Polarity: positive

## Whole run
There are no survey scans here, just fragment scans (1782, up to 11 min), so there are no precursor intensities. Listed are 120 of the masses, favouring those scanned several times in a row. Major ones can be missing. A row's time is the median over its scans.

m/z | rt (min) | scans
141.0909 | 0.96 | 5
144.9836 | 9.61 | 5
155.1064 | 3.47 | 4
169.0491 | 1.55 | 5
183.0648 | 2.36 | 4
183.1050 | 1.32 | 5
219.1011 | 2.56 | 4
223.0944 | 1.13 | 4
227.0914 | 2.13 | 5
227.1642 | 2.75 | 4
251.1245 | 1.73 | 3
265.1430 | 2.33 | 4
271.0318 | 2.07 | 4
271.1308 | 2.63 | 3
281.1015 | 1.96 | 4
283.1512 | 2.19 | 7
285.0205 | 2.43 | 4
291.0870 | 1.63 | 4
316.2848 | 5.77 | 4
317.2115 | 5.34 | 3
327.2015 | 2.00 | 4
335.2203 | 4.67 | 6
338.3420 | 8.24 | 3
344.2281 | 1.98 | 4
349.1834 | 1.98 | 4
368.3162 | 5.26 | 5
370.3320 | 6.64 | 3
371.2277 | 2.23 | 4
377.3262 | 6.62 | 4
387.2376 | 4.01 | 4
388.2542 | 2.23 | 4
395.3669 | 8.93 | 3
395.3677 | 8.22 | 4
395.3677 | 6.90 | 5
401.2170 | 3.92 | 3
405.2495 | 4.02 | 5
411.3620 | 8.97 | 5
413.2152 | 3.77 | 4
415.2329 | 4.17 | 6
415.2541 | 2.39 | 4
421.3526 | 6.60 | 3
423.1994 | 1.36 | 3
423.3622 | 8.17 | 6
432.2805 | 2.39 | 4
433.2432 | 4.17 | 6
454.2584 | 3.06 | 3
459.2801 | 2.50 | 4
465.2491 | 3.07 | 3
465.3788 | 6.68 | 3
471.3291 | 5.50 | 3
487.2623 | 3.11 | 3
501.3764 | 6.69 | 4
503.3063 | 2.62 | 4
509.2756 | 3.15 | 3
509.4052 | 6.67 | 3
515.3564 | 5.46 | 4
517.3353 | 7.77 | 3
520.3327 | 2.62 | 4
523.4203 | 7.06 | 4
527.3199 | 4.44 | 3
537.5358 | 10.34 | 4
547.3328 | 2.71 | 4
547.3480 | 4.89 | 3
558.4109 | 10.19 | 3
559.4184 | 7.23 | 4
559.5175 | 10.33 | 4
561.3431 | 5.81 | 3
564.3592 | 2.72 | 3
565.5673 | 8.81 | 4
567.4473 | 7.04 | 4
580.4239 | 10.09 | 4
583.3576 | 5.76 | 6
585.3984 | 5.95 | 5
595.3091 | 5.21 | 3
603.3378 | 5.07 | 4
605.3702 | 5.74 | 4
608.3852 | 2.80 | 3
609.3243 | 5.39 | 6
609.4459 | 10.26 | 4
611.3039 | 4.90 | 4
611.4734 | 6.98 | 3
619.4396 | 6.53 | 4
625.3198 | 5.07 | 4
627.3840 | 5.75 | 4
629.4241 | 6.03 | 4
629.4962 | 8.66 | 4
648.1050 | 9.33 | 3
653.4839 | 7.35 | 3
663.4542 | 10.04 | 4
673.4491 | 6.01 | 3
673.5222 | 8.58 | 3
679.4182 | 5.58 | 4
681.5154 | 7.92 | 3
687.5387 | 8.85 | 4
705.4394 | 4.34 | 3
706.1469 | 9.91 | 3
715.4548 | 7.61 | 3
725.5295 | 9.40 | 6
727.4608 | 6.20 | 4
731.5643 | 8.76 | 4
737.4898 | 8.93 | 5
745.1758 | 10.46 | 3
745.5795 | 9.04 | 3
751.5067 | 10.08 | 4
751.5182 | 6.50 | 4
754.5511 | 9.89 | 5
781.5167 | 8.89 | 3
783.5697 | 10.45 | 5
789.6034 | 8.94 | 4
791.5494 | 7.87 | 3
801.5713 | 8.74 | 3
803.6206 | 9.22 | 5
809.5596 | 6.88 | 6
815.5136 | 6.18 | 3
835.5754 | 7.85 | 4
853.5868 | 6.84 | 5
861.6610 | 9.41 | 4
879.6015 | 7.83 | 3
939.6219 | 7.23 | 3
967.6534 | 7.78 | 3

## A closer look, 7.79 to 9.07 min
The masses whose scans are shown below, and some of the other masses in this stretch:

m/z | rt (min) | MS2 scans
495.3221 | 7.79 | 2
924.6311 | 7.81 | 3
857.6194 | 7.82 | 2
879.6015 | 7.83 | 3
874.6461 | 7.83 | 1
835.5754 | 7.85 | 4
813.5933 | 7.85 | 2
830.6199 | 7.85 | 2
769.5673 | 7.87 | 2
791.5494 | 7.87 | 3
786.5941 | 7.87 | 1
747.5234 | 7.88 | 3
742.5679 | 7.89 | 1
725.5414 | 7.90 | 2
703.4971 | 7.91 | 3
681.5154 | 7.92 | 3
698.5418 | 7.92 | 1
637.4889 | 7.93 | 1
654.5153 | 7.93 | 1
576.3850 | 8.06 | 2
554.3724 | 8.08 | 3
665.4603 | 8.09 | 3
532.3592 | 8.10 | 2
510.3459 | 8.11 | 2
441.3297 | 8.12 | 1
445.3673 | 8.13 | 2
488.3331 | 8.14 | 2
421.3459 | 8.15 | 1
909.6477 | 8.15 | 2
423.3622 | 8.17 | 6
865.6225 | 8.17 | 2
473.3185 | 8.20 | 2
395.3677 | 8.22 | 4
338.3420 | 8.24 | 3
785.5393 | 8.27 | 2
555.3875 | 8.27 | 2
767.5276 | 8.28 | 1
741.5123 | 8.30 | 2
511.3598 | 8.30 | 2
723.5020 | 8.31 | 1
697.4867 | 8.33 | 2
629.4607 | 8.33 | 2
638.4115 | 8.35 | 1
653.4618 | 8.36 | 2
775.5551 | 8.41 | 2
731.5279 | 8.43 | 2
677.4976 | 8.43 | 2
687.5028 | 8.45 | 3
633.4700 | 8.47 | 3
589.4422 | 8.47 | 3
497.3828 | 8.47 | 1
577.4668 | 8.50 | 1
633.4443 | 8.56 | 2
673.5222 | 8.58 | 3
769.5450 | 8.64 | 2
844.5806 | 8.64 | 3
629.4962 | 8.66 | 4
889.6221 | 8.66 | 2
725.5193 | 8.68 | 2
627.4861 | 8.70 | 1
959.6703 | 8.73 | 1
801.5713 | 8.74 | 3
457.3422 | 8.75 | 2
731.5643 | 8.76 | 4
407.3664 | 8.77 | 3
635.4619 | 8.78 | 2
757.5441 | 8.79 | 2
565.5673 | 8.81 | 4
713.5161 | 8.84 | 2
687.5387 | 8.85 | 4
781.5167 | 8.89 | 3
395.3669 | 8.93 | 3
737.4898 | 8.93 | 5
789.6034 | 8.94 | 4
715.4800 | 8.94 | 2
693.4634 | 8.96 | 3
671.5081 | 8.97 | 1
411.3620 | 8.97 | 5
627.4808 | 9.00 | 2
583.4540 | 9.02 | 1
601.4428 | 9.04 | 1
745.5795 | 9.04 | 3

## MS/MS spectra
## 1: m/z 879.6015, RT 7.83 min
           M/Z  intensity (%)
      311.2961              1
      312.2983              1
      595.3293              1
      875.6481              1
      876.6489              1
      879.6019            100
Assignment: Tentative composition C44H88NaO15+. Another ion of the same compound would help confirm this.

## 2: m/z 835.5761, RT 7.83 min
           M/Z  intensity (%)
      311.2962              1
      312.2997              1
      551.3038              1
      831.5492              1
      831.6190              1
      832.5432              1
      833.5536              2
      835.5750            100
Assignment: Tentative composition C42H84NaO14+. Another ion of the same compound would help confirm this.

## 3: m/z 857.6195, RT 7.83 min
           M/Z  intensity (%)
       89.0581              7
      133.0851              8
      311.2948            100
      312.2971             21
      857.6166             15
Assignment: Tentative composition C44H89O15+. Another ion of the same compound would help confirm this. (p = 0.73)

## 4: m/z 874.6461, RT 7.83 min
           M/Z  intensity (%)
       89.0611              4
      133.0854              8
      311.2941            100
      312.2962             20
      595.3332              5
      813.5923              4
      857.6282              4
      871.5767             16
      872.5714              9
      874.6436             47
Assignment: Fragment formulas: 311.2941 C20H39O2+, 133.0854 C6H13O3+. Tentative composition C44H92NO15+. (p = 0.61).
Ranked candidates for C44H88O15 [M+NH4]+:
- CCCCCCCCCCCCCCCCCC(=O)OCCOCCOCCOCCOCCOCCOCCOCCOCCOCCOCCOCCOCCO (in silico) 0.19
- none of these 0.81

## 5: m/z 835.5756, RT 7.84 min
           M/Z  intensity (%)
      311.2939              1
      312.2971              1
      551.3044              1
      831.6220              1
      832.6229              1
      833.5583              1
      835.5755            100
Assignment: Tentative composition C42H84NaO14+. Another ion of the same compound would help confirm this.

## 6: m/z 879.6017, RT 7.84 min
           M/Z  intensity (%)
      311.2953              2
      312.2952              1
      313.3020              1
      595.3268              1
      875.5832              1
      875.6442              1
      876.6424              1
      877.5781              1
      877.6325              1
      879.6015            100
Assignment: Tentative composition C44H88NaO15+. Another ion of the same compound would help confirm this.

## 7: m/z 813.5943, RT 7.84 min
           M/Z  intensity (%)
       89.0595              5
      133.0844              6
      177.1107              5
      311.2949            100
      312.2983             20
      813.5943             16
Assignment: Peaks explained: 311.2949 C20H39O2+, 89.0595 C4H9O2+. Tentatively CCCCCCCCCCCCCCCCCC(=O)OCCOCCOCCOCCOCCOCCOCCOCCOCCOCCOCCOCCO or a related isomer (C42H84O14, [M+H]+). (p = 0.68)

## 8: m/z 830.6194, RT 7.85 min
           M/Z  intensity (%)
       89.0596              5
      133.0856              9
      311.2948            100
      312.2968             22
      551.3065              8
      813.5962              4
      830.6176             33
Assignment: Comes out with scan 7, and the two masses fit one molecule, C42H84O14, as [M+H]+ there and [M+NH4]+ here. Likely CCCCCCCCCCCCCCCCCC(=O)OCCOCCOCCOCCOCCOCCOCCOCCOCCOCCOCCOCCO or a close isomer (C42H84O14, [M+NH4]+). (p = 0.71)

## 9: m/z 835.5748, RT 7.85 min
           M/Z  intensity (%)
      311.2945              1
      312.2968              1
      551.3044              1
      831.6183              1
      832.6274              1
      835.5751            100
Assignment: Appears at about the same time as scan 8, and together they fit one molecule, C42H84O14, as [M+NH4]+ there and [M+Na]+ here. That would make the ion C42H84NaO14+.

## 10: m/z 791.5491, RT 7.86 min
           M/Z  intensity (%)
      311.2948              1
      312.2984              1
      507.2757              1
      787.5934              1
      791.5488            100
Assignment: C40H80NaO13+; most likely C40H80O13 as [M+Na]+. No structure assigned. Another ion of the same compound would help confirm this. (p = 0.81)

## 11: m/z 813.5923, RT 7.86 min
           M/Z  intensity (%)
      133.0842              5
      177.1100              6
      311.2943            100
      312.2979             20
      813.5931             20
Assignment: Appears at about the same time as scan 8, and the two masses fit one molecule, C42H84O14, as [M+NH4]+ there and [M+H]+ here. Tentatively CCCCCCCCCCCCCCCCCC(=O)OCCOCCOCCOCCOCCOCCOCCOCCOCCOCCOCCOCCO or a related isomer (C42H84O14, [M+H]+). This scan alone may not settle the call. (p = 0.54)

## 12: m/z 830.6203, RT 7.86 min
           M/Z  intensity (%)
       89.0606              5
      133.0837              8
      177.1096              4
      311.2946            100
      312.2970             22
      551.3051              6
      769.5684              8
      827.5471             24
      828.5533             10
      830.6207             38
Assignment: Comes out with scan 7, and together they fit one molecule, C42H84O14, as [M+H]+ there and [M+NH4]+ here. Tentatively CCCCCCCCCCCCCCCCCC(=O)OCCOCCOCCOCCOCCOCCOCCOCCOCCOCCOCCOCCO or a related isomer (C42H84O14, [M+NH4]+). This scan alone may not settle the call. (p = 0.62)

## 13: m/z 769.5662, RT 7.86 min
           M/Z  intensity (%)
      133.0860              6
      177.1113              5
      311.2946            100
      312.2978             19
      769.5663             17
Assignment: Comes out with scan 10, and together they fit one molecule, C40H80O13, as [M+Na]+ there and [M+H]+ here. Tentatively CCCCCCCCCCCCCCCCCC(=O)OCCOCCOCCOCCOCCOCCOCCOCCOCCOCCOCCO or a related isomer (C40H80O13, [M+H]+). (p = 0.66)

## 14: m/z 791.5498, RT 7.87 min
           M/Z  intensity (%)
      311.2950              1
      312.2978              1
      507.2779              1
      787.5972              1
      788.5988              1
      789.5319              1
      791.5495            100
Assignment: Appears at about the same time as scan 13, and together they fit one molecule, C40H80O13, as [M+H]+ there and [M+Na]+ here. That would make the ion C40H80NaO13+.

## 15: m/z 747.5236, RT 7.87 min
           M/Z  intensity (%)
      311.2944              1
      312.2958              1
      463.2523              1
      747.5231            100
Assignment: Assigned ions: 463.2523 C20H40NaO10+, 311.2944 C20H39O2+. Tentatively CCCCCCCCCCCCCCCCCC(=O)OCCOCCOCCOCCOCCOCCOCCOCCOCCOCCO or a related isomer (C38H76O12, [M+Na]+). (p = 0.51)

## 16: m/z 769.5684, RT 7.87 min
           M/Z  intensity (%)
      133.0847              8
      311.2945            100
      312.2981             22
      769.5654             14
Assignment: Comes out with scan 10, and together they fit one molecule, C40H80O13, as [M+Na]+ there and [M+H]+ here. Tentatively CCCCCCCCCCCCCCCCCC(=O)OCCOCCOCCOCCOCCOCCOCCOCCOCCOCCOCCO or a related isomer (C40H80O13, [M+H]+). (p = 0.66)

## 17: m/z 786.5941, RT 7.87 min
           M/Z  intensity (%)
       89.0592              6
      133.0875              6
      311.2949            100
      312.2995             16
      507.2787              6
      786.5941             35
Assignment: Comes out with scan 13, and together they fit one molecule, C40H80O13, as [M+H]+ there and [M+NH4]+ here. So this ion is probably C40H84NO13+.

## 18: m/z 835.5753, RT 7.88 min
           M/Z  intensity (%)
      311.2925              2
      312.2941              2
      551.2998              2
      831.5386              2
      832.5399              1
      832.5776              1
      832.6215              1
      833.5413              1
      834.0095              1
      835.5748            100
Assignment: Appears at about the same time as scan 8, and the two masses fit one molecule, C42H84O14, as [M+NH4]+ there and [M+Na]+ here. That would make the ion C42H84NaO14+.

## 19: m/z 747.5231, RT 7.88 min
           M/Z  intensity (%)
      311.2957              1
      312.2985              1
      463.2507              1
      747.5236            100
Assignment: Tentative composition C38H76NaO12+. This scan alone may not settle the call.

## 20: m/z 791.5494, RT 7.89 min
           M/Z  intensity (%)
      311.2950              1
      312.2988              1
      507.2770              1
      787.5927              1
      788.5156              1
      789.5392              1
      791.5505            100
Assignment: Comes out with scan 13, and together they fit one molecule, C40H80O13, as [M+H]+ there and [M+Na]+ here. The ion is then C40H80NaO13+.

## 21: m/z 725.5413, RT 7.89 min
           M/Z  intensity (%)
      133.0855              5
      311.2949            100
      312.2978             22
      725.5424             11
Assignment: Appears at about the same time as scan 15, and together they fit one molecule, C38H76O12, as [M+Na]+ there and [M+H]+ here. Tentatively CCCCCCCCCCCCCCCCCC(=O)OCCOCCOCCOCCOCCOCCOCCOCCOCCOCCO or a related isomer (C38H76O12, [M+H]+). (p = 0.58)

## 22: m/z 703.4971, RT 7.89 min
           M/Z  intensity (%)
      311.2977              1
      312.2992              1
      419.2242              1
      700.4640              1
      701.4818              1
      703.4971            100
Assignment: C36H72NaO11+; most likely C36H72O11 as [M+Na]+. No structure assigned.

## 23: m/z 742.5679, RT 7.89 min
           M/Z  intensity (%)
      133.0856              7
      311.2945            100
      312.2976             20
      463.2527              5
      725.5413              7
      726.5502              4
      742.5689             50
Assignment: Elutes with scan 15, and together they fit one molecule, C38H76O12, as [M+Na]+ there and [M+NH4]+ here. Tentatively CCCCCCCCCCCCCCCCCC(=O)OCCOCCOCCOCCOCCOCCOCCOCCOCCOCCO or a related isomer (C38H76O12, [M+NH4]+). (p = 0.69)

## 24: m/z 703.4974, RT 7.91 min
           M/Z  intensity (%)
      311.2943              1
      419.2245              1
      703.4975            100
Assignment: Fragment formulas: 419.2245 C18H36NaO9+, 311.2943 C20H39O2+. Tentatively CCCCCCCCCCCCCCCCCC(=O)OCCOCCOCCOCCOCCOCCOCCOCCOCCO or a related isomer (C36H72O11, [M+Na]+). (p = 0.51)

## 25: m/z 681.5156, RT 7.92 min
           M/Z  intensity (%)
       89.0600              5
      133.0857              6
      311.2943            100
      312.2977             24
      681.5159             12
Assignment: Appears at about the same time as scan 24, and together they fit one molecule, C36H72O11, as [M+Na]+ there and [M+H]+ here. Assigned product ions: 311.2943 C20H39O2+, 133.0857 C6H13O3+, 89.0600 C4H9O2+. Tentatively CCCCCCCCCCCCCCCCCC(=O)OCCOCCOCCOCCOCCOCCOCCOCCOCCO or a related isomer (C36H72O11, [M+H]+). (p = 0.68)

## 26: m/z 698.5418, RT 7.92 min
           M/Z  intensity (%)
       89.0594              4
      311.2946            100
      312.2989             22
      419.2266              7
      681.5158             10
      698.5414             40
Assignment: Appears at about the same time as scan 24, and the two masses fit one molecule, C36H72O11, as [M+Na]+ there and [M+NH4]+ here. Mass differences fit NH3 to 681.5158. Likely CCCCCCCCCCCCCCCCCC(=O)OCCOCCOCCOCCOCCOCCOCCOCCOCCO or a close isomer (C36H72O11, [M+NH4]+). (p = 0.70) Likely class: Fatty Acyls.

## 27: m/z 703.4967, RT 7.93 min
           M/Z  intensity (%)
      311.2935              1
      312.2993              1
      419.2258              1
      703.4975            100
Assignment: Elutes with scan 26, and together they fit one molecule, C36H72O11, as [M+NH4]+ there and [M+Na]+ here. Tentatively CCCCCCCCCCCCCCCCCC(=O)OCCOCCOCCOCCOCCOCCOCCOCCOCCO or a related isomer (C36H72O11, [M+Na]+). (p = 0.51)

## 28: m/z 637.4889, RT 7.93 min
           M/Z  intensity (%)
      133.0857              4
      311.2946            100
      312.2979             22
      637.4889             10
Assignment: Tentatively CCCCCCCCCCCCCCCCCC(=O)OCCOCCOCCOCCOCCOCCOCCOCCO or a related isomer (C34H68O10, [M+H]+). (p = 0.64)

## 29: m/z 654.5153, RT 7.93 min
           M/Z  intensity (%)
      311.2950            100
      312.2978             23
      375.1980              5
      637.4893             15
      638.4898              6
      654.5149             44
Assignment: Elutes with scan 28, and the two masses fit one molecule, C34H68O10, as [M+H]+ there and [M+NH4]+ here. Mass differences fit NH3 to 637.4893. Likely CCCCCCCCCCCCCCCCCC(=O)OCCOCCOCCOCCOCCOCCOCCOCCO or a close isomer (C34H68O10, [M+NH4]+). (p = 0.72)

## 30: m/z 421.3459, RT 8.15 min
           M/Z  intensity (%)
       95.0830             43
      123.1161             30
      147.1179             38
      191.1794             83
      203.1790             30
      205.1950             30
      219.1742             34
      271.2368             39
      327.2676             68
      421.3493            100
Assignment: By mass alone: 123.1161 C9H15+. Formula: undetermined. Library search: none.

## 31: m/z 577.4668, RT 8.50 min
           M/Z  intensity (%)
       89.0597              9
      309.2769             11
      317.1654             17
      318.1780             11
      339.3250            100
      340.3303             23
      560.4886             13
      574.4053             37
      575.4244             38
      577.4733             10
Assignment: Tentative composition C32H65O8+.

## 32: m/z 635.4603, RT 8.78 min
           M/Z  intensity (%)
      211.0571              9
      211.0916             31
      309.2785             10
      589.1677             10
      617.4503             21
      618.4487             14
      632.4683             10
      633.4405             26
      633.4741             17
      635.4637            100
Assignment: Mass differences fit H2O to 617.4503. Formula: undetermined. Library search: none.

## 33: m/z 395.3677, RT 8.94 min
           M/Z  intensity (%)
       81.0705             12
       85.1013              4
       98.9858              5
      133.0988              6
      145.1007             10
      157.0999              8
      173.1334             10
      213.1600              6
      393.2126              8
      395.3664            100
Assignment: Composition C29H47+; not identified further. This scan alone may not settle the call.

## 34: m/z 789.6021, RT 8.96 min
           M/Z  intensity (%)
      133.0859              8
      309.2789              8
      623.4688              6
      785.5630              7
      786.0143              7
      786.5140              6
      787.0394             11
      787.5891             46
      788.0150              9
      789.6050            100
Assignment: By mass alone: 133.0859 C6H13O3+. Possible markers: 133.0859 (polyethylene glycol unit). Formula: undetermined. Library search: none.

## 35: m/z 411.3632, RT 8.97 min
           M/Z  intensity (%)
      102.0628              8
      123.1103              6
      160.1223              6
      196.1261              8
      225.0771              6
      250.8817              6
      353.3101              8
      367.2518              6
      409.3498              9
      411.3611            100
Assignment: Tentative composition C29H47O+. This scan alone may not settle the call.

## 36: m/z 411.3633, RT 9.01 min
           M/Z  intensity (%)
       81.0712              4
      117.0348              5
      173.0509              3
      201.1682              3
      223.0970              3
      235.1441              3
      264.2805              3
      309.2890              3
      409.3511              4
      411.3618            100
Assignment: Tentative composition C29H47O+. This scan alone may not settle the call.

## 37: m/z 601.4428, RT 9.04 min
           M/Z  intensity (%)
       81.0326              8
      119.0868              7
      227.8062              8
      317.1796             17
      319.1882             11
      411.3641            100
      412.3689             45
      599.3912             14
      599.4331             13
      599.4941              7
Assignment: Tentative composition C37H61O6+. This scan alone may not settle the call.

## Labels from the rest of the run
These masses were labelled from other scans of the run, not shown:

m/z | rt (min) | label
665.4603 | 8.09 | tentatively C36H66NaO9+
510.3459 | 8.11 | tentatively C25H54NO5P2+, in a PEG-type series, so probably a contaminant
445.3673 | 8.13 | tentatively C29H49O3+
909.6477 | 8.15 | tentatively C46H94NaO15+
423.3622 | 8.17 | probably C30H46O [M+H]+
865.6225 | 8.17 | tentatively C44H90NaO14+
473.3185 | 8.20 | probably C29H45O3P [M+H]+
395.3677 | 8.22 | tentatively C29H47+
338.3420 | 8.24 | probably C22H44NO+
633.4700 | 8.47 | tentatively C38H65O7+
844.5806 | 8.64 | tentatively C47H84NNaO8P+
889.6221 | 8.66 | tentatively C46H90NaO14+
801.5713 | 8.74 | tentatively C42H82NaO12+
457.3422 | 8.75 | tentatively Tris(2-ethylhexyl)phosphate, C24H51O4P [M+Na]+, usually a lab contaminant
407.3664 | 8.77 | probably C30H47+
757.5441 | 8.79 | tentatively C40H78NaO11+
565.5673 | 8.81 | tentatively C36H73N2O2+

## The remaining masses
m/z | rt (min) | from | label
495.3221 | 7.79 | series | probably a PEG-type polymer or detergent, in a series 44.026 Da apart in neutral mass
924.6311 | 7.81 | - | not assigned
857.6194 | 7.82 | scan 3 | tentatively C44H89O15+
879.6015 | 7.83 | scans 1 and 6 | tentatively C44H88NaO15+
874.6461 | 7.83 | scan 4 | tentatively C44H92NO15+
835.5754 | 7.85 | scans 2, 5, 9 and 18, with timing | probably [M+Na]+ of the molecule that gives 830.6199 (C42H84O14), usually a lab contaminant
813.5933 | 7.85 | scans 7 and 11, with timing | probably [M+H]+ of the molecule that gives 830.6199 (C42H84O14), usually a lab contaminant
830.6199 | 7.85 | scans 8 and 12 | likely CCCCCCCCCCCCCCCCCC(=O)OCCOCCOCCOCCOCCOCCOCCOCCOCCOCCOCCOCCO or an isomer, C42H84O14 [M+NH4]+, usually a lab contaminant
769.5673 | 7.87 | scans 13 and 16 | tentatively CCCCCCCCCCCCCCCCCC(=O)OCCOCCOCCOCCOCCOCCOCCOCCOCCOCCOCCO or an isomer, C40H80O13 [M+H]+, usually a lab contaminant
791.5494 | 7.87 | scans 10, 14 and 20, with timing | probably [M+Na]+ of the molecule that gives 769.5673 (C40H80O13), usually a lab contaminant
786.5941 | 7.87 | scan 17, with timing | probably [M+NH4]+ of the molecule that gives 769.5673 (C40H80O13), usually a lab contaminant
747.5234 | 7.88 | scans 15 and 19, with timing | probably [M+Na]+ of the molecule that gives 725.5414 (C38H76O12), usually a lab contaminant
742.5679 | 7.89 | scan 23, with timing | probably [M+NH4]+ of the molecule that gives 725.5414 (C38H76O12), usually a lab contaminant
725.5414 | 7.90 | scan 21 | tentatively CCCCCCCCCCCCCCCCCC(=O)OCCOCCOCCOCCOCCOCCOCCOCCOCCOCCO or an isomer, C38H76O12 [M+H]+, usually a lab contaminant
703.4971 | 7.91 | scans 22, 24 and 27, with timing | probably [M+Na]+ of the molecule that gives 698.5418 (C36H72O11), usually a lab contaminant
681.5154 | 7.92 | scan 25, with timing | probably [M+H]+ of the molecule that gives 698.5418 (C36H72O11), usually a lab contaminant
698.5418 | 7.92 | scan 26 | likely CCCCCCCCCCCCCCCCCC(=O)OCCOCCOCCOCCOCCOCCOCCOCCOCCO or an isomer, C36H72O11 [M+NH4]+, usually a lab contaminant
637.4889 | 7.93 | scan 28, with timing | probably [M+H]+ of the molecule that gives 654.5153 (C34H68O10), usually a lab contaminant
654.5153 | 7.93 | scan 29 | likely CCCCCCCCCCCCCCCCCC(=O)OCCOCCOCCOCCOCCOCCOCCOCCO or an isomer, C34H68O10 [M+NH4]+, usually a lab contaminant
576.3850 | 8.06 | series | probably a PEG-type polymer or detergent, in a series 44.026 Da apart in neutral mass
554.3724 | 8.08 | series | probably a PEG-type polymer or detergent, in a series 44.026 Da apart in neutral mass
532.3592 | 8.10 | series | probably a PEG-type polymer or detergent, in a series 44.026 Da apart in neutral mass
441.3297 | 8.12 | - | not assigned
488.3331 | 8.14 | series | probably a PEG-type polymer or detergent, in a series 44.026 Da apart in neutral mass
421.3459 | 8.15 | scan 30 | not assigned
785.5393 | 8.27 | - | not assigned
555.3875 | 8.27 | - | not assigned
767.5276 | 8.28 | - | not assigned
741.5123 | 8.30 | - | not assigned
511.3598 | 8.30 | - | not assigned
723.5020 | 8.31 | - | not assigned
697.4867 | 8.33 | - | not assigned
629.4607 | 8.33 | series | probably a PEG-type polymer or detergent, in a series 44.026 Da apart in neutral mass
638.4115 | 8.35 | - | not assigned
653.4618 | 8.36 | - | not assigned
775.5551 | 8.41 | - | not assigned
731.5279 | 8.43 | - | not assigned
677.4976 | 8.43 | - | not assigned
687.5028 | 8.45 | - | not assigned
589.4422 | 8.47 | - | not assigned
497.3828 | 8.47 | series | probably a PEG-type polymer or detergent, in a series 44.026 Da apart in neutral mass
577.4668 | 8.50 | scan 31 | tentatively C32H65O8+
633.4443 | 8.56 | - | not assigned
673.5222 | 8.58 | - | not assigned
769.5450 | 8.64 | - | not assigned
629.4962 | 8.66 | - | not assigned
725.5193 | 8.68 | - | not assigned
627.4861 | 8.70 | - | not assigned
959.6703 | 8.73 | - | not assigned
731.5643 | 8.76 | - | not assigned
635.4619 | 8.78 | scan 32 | not assigned
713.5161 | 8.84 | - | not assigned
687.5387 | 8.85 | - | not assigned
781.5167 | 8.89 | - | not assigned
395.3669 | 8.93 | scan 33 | probably C29H47+
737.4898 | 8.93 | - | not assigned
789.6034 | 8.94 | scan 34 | not assigned
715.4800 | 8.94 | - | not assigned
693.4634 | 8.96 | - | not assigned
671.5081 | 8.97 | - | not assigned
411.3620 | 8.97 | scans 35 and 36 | tentatively C29H47O+
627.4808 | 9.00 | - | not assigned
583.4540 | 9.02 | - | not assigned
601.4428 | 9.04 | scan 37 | tentatively C37H61O6+
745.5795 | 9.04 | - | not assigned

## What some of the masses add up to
- At 7.85 min, 3 masses probably come from one molecule, likely CCCCCCCCCCCCCCCCCC(=O)OCCOCCOCCOCCOCCOCCOCCOCCOCCOCCOCCOCCO or an isomer (C42H84O14), usually a lab contaminant: 830.6199 [M+NH4]+, 813.5933 [M+H]+ and 835.5754 [M+Na]+.
- At 7.87 min, 3 masses probably come from one molecule, tentatively CCCCCCCCCCCCCCCCCC(=O)OCCOCCOCCOCCOCCOCCOCCOCCOCCOCCOCCO or an isomer (C40H80O13), usually a lab contaminant: 769.5673 [M+H]+, 791.5494 [M+Na]+ and 786.5941 [M+NH4]+.
- At 7.90 min, 3 masses probably come from one molecule, tentatively CCCCCCCCCCCCCCCCCC(=O)OCCOCCOCCOCCOCCOCCOCCOCCOCCOCCO or an isomer (C38H76O12), usually a lab contaminant: 725.5414 [M+H]+, 747.5234 [M+Na]+ and 742.5679 [M+NH4]+.
- At 7.92 min, 3 masses probably come from one molecule, likely CCCCCCCCCCCCCCCCCC(=O)OCCOCCOCCOCCOCCOCCOCCOCCOCCO or an isomer (C36H72O11), usually a lab contaminant: 698.5418 [M+NH4]+, 681.5154 [M+H]+ and 703.4971 [M+Na]+.
- At 7.93 min, 2 masses probably come from one molecule, likely CCCCCCCCCCCCCCCCCC(=O)OCCOCCOCCOCCOCCOCCOCCOCCO or an isomer (C34H68O10), usually a lab contaminant: 654.5153 [M+NH4]+ and 637.4889 [M+H]+.